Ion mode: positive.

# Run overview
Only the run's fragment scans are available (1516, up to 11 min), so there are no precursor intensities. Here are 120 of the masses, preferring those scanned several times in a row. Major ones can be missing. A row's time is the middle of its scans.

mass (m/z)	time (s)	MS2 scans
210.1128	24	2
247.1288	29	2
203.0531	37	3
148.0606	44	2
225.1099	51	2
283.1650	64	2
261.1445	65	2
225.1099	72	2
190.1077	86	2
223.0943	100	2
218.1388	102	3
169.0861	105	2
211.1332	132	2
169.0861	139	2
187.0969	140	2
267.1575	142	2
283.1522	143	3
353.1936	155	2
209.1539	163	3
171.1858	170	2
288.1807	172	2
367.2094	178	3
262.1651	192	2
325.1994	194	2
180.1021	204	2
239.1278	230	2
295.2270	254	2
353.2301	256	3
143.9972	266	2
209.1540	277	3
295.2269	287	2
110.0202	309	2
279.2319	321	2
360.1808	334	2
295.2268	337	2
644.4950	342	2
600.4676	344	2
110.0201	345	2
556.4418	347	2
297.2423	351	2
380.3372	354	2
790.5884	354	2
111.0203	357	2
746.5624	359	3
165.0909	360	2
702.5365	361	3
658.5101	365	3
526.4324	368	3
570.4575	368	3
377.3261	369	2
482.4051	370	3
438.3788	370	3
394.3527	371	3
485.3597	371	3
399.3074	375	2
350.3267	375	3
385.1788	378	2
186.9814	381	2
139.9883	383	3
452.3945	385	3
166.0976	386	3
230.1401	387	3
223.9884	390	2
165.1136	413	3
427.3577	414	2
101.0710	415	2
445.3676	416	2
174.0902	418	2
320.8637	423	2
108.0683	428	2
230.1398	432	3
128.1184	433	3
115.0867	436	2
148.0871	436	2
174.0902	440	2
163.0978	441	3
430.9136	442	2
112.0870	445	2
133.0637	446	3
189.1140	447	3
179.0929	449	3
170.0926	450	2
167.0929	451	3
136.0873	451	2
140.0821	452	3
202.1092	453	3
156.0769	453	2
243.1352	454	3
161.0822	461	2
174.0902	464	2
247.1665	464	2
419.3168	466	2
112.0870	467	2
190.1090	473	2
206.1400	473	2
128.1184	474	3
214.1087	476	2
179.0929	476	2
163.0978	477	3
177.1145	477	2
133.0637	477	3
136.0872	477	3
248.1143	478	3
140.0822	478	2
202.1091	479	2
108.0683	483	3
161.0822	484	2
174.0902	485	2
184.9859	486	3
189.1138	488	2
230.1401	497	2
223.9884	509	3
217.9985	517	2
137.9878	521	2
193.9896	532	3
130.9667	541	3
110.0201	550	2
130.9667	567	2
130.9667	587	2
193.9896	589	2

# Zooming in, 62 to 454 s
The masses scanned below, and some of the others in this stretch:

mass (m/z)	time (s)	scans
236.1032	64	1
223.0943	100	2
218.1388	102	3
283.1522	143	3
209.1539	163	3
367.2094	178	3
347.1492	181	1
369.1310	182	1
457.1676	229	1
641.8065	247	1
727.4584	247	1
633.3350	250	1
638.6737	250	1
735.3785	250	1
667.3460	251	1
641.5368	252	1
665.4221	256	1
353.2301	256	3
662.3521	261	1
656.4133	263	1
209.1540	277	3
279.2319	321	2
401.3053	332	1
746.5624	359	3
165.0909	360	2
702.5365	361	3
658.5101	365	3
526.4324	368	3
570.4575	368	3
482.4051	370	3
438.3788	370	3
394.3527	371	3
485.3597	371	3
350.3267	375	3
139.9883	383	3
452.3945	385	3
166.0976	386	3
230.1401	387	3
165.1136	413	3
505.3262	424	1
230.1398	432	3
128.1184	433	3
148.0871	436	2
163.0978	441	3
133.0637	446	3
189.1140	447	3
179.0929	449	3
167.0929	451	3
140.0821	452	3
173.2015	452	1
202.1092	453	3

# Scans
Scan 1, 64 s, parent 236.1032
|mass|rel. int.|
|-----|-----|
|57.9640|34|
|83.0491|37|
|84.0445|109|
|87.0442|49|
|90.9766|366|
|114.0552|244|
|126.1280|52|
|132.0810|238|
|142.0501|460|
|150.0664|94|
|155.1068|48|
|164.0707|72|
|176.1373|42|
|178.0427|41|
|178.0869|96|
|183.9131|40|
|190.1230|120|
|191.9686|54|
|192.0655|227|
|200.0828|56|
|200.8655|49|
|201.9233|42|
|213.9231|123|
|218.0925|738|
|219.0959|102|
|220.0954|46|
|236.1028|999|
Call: C11H14N3O3+; most likely C11H13N3O3 as [M+H]+. No structure assigned. Confidence 0.70.
Candidates for C11H13N3O3 [M+H]+, with the chance of each: 4-[(2-oxo-1,3-dihydrobenzimidazol-5-yl)amino]butanoic acid, O=C(O)CCCNc1ccc2[nH]c(=O)[nH]c2c1, p=0.17 | not listed, p=0.83
Peak assignments: 83.0491 C5H7O+ | 84.0445 C4H6NO+ | 87.0442 C4H7O2+ | 114.0552 C5H8NO2+ | 132.0810 C9H10N+ | 142.0501 C6H8NO3+ loss of C5H6N2 | 150.0664 C7H8N3O+ loss of C4H6O2 | 164.0707 C9H10NO2+ loss of C2H4N2O | 178.0869 C10H12NO2+ loss of CH2N2O | 192.0655 C10H10NO3+ loss of CH4N2 | 200.0828 C11H10N3O+ loss of 2 H2O | 218.0925 C11H12N3O2+ loss of H2O | 236.1028 C11H14N3O3+ (precursor)

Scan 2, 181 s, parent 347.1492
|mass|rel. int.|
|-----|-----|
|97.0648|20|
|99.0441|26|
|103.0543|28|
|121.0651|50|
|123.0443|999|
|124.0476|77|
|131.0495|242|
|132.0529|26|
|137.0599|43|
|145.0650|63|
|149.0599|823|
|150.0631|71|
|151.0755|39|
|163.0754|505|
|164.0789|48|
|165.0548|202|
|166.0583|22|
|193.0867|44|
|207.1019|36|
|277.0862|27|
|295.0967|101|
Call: Tentatively Hirsutanonol, O=C(CCc1ccc(O)c(O)c1)CC(O)CCc1ccc(O)c(O)c1 or a related isomer (C19H22O6, [M+H]+). Confidence 0.51. Class: Diarylheptanoids.
Candidates for C19H22O6 [M+H]+, with the chance of each: Hirsutanonol, O=C(CCc1ccc(O)c(O)c1)CC(O)CCc1ccc(O)c(O)c1, p=0.23 | 1,7-bis(3,4-dihydroxyphenyl)-6-hydroxyheptan-3-one, O=C(CCc1ccc(O)c(O)c1)CCC(O)Cc1ccc(O)c(O)c1, p=0.21 | not listed, p=0.56
Peak assignments: 121.0651 C8H9O+ | 123.0443 C7H7O2+ | 131.0495 C9H7O+ | 137.0599 C8H9O2+ | 145.0650 C10H9O+ | 149.0599 C9H9O2+ | 163.0754 C10H11O2+ | 165.0548 C9H9O3+ | 193.0867 C11H13O3+ | 295.0967 C18H15O4+

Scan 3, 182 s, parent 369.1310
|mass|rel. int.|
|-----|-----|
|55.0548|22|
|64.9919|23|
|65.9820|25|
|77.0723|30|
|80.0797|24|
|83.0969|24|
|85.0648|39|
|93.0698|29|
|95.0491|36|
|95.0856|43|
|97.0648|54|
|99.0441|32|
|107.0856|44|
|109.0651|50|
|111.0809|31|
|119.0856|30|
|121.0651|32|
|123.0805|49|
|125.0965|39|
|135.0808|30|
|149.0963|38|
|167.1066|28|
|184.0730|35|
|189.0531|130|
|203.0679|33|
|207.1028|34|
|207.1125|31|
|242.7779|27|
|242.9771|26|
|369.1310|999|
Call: Appears at about the same time as scan 2, and the two masses fit one molecule, C19H22O6, as [M+H]+ there and [M+Na]+ here. That would make the ion C19H22NaO6+.
Peak assignments: 55.0548 C4H7+ | 85.0648 C5H9O+ | 93.0698 C7H9+ | 95.0491 C6H7O+ | 95.0856 C7H11+ | 97.0648 C6H9O+ | 99.0441 C5H7O2+ | 107.0856 C8H11+ | 109.0651 C7H9O+ | 111.0809 C7H11O+ | 119.0856 C9H11+ | 121.0651 C8H9O+ | 123.0805 C8H11O+ | 125.0965 C8H13O+ | 135.0808 C9H11O+ | 149.0963 C10H13O+ | 167.1066 C10H15O2+ | 189.0531 C9H10NaO3+ | 203.0679 C10H12NaO3+ | 207.1028 C12H15O3+ | 369.1310 C19H22NaO6+ (precursor)

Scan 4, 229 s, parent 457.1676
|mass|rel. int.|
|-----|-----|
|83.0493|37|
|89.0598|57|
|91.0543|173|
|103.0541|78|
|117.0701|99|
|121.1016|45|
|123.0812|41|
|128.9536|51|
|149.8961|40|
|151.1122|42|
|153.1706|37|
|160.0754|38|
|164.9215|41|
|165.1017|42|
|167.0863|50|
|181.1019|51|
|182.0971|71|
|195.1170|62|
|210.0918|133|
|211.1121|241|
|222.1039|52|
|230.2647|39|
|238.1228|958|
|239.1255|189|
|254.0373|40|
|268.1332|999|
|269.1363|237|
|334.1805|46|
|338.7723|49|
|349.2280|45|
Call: Fragments with one fitting formula: 117.0701 C9H9+, 103.0541 C8H7+, 91.0543 C7H7+, 89.0598 C4H9O2+.

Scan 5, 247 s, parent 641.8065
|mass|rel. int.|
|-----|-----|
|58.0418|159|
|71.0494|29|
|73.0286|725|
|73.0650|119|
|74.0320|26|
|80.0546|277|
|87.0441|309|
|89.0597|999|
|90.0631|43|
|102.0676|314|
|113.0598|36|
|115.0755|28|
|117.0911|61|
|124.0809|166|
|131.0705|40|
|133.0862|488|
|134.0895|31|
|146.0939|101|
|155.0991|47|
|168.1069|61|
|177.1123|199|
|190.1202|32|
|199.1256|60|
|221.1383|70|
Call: Fragments with one fitting formula: 133.0862 C6H13O3+, 117.0911 C6H13O2+, 89.0597 C4H9O2+, 87.0441 C4H7O2+, 73.0650 C4H9O+, 73.0286 C3H5O2+.

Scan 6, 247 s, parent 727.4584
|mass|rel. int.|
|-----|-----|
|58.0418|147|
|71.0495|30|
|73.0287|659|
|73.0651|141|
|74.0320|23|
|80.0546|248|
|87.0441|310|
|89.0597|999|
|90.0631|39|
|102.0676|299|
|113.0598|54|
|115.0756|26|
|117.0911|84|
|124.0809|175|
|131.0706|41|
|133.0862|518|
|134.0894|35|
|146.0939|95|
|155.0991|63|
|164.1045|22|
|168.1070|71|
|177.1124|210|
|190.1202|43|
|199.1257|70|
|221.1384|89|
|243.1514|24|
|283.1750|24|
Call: Fragments with one fitting formula: 133.0862 C6H13O3+, 117.0911 C6H13O2+, 113.0598 C6H9O2+, 89.0597 C4H9O2+, 87.0441 C4H7O2+, 73.0651 C4H9O+, 73.0287 C3H5O2+.

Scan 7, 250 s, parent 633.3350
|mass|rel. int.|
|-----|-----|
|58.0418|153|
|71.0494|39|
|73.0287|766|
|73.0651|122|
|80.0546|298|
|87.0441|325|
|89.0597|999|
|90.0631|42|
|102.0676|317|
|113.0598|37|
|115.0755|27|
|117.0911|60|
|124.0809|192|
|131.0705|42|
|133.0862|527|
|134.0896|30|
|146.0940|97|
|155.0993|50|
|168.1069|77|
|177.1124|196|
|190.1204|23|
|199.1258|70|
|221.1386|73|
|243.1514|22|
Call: Fragments with one fitting formula: 133.0862 C6H13O3+, 117.0911 C6H13O2+, 89.0597 C4H9O2+, 87.0441 C4H7O2+, 73.0651 C4H9O+, 73.0287 C3H5O2+.

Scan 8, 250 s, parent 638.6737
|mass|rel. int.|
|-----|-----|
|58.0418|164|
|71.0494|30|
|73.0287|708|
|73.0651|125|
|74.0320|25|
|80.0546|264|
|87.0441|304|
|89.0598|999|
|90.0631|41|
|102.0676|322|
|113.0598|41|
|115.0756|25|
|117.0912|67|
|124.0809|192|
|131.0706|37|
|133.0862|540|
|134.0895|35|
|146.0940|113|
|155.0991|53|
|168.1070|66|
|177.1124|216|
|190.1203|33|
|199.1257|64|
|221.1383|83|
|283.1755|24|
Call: Fragments with one fitting formula: 133.0862 C6H13O3+, 117.0912 C6H13O2+, 89.0598 C4H9O2+, 87.0441 C4H7O2+, 73.0651 C4H9O+, 73.0287 C3H5O2+.

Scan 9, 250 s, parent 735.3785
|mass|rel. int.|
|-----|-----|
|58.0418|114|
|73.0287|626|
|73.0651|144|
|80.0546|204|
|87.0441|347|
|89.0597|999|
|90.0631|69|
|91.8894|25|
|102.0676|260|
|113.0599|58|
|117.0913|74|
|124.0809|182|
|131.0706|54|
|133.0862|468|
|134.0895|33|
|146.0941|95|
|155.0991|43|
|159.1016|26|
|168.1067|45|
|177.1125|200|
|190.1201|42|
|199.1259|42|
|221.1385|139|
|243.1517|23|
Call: Fragments with one fitting formula: 133.0862 C6H13O3+, 131.0706 C6H11O3+, 117.0913 C6H13O2+, 113.0599 C6H9O2+, 89.0597 C4H9O2+, 87.0441 C4H7O2+, 73.0651 C4H9O+, 73.0287 C3H5O2+.

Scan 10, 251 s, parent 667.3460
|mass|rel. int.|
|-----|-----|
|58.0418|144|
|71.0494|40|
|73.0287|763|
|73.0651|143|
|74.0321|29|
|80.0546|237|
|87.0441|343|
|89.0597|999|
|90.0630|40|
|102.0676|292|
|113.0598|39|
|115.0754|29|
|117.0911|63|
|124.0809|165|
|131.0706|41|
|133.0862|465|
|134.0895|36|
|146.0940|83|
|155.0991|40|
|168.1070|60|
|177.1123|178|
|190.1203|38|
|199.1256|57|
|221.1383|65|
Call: Fragments with one fitting formula: 133.0862 C6H13O3+, 117.0911 C6H13O2+, 89.0597 C4H9O2+, 87.0441 C4H7O2+, 73.0651 C4H9O+, 73.0287 C3H5O2+.

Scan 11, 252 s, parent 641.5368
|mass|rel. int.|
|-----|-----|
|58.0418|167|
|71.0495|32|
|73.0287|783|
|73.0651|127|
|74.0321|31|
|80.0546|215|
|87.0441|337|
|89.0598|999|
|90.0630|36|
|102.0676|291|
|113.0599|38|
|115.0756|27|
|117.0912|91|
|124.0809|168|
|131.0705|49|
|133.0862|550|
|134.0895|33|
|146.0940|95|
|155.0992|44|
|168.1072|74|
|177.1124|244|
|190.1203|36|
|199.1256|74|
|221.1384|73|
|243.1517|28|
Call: Fragments with one fitting formula: 133.0862 C6H13O3+, 117.0912 C6H13O2+, 89.0598 C4H9O2+, 87.0441 C4H7O2+, 73.0651 C4H9O+, 73.0287 C3H5O2+.

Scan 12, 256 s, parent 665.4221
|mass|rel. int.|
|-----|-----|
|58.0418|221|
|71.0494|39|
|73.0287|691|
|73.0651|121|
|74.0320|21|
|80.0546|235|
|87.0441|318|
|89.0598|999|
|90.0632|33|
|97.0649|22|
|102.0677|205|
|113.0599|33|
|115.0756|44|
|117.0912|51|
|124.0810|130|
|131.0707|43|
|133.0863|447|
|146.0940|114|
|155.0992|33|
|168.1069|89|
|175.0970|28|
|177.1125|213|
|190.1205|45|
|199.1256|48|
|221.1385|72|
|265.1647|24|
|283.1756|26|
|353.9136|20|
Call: Fragments with one fitting formula: 133.0863 C6H13O3+, 117.0912 C6H13O2+, 89.0598 C4H9O2+, 87.0441 C4H7O2+, 73.0651 C4H9O+, 73.0287 C3H5O2+.

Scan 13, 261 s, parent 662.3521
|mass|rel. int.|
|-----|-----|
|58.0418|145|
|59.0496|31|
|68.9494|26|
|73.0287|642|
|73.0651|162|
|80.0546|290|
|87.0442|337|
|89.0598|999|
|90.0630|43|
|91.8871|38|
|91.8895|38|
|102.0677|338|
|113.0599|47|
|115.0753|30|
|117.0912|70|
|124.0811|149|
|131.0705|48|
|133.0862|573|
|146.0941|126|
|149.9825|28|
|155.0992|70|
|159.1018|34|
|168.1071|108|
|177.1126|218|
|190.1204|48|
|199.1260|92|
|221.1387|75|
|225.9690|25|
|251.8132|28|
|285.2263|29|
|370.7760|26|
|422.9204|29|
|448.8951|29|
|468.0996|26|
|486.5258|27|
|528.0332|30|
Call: Fragments with one fitting formula: 133.0862 C6H13O3+, 117.0912 C6H13O2+, 89.0598 C4H9O2+, 87.0442 C4H7O2+, 73.0651 C4H9O+, 73.0287 C3H5O2+.

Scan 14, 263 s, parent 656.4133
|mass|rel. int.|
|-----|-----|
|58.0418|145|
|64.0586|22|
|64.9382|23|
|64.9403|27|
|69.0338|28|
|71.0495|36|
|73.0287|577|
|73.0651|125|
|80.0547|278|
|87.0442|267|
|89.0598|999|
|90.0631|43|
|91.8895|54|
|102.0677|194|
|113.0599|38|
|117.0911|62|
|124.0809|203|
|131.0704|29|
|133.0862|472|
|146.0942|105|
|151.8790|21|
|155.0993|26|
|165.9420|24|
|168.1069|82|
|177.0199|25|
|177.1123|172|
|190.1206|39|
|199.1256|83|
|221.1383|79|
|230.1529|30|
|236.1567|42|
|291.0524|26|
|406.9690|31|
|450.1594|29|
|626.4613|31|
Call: Fragments with one fitting formula: 133.0862 C6H13O3+, 117.0911 C6H13O2+, 89.0598 C4H9O2+, 87.0442 C4H7O2+, 73.0651 C4H9O+, 73.0287 C3H5O2+.

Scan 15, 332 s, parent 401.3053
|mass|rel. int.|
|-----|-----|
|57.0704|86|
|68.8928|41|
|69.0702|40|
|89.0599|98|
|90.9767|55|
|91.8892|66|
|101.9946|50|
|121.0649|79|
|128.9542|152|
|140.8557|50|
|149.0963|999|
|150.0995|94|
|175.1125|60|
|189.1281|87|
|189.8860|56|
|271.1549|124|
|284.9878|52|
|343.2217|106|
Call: C26H41O3+; most likely C26H40O3 as [M+H]+. No structure assigned. Confidence 0.81.
Candidates for C26H40O3 [M+H]+, with the chance of each: CC(=CCCC1(C)CCc2c(C)cc(C)c(C)c2O1)CCCC(C)CCC(=O)O (in silico), p=0.10 | not listed, p=0.90
Peak assignments: 57.0704 C4H9+ | 69.0702 C5H9+ | 121.0649 C8H9O+ | 149.0963 C10H13O+ | 175.1125 C12H15O+ | 189.1281 C13H17O+

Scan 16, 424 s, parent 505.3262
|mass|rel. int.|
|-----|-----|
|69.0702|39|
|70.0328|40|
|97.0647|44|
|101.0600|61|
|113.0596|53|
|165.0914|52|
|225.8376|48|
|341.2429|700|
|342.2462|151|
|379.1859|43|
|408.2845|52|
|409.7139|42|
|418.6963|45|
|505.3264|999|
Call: Fragments with one fitting formula: 165.0914 C10H13O2+, 113.0596 C6H9O2+, 101.0600 C5H9O2+, 97.0647 C6H9O+, 69.0702 C5H9+.

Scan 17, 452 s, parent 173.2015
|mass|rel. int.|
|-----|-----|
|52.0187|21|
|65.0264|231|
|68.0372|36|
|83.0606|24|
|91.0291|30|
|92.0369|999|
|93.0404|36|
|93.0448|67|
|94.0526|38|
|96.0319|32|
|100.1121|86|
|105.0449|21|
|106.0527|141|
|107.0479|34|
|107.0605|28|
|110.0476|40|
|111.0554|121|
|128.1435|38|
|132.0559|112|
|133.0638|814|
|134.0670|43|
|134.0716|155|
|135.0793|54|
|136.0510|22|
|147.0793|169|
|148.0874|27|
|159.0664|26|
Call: Ion formula probably C10H25N2+. Some main peaks are unassigned, so the spectrum may be mixed.

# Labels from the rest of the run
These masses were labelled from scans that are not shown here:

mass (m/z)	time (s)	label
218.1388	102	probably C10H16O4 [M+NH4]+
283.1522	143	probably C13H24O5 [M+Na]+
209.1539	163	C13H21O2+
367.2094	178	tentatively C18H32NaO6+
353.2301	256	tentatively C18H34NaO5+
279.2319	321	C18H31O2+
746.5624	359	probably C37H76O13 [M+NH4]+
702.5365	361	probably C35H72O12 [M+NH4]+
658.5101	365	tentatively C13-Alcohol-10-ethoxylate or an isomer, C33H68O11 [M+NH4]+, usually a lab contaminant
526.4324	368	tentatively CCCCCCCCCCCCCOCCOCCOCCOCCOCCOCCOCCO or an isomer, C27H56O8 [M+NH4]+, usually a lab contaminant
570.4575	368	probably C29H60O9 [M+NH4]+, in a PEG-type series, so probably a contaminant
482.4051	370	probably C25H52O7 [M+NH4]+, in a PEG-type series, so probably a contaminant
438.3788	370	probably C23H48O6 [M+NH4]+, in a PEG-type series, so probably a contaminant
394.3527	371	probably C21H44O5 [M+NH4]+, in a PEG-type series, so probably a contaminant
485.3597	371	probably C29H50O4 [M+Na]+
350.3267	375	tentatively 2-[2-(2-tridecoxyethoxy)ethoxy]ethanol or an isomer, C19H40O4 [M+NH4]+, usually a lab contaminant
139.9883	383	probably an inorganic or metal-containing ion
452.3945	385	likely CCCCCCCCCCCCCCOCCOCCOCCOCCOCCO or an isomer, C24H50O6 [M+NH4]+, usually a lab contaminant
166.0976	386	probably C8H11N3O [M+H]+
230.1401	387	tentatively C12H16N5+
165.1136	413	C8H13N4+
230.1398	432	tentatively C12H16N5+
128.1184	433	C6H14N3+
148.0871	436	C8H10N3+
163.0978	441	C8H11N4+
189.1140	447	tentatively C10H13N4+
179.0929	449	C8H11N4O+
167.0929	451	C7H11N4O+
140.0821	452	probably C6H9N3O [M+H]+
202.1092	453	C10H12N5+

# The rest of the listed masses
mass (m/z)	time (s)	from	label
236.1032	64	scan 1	probably C11H13N3O3 [M+H]+
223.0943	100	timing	probably [M+Na]+ of the molecule that gives 218.1388 (C10H16O4)
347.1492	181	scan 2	tentatively Hirsutanonol or an isomer, C19H22O6 [M+H]+
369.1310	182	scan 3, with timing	probably [M+Na]+ of the molecule that gives 347.1492 (tentatively Hirsutanonol or an isomer)
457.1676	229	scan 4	not assigned
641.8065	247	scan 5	not assigned
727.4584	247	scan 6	not assigned
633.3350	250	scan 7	not assigned
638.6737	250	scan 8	not assigned
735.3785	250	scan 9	not assigned
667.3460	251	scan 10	not assigned
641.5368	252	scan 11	not assigned
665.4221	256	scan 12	not assigned
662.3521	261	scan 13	not assigned
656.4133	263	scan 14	not assigned
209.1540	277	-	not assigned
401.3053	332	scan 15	probably C26H40O3 [M+H]+
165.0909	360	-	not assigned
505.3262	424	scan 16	not assigned
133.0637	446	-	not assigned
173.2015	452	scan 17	tentatively C10H25N2+ (the spectrum may be mixed)

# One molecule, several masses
- At 102 s, 2 masses probably come from one molecule, C10H16O4: 218.1388 [M+NH4]+ and 223.0943 [M+Na]+.
- At 181 s, 2 masses probably come from one molecule, tentatively Hirsutanonol or an isomer (C19H22O6): 347.1492 [M+H]+ and 369.1310 [M+Na]+.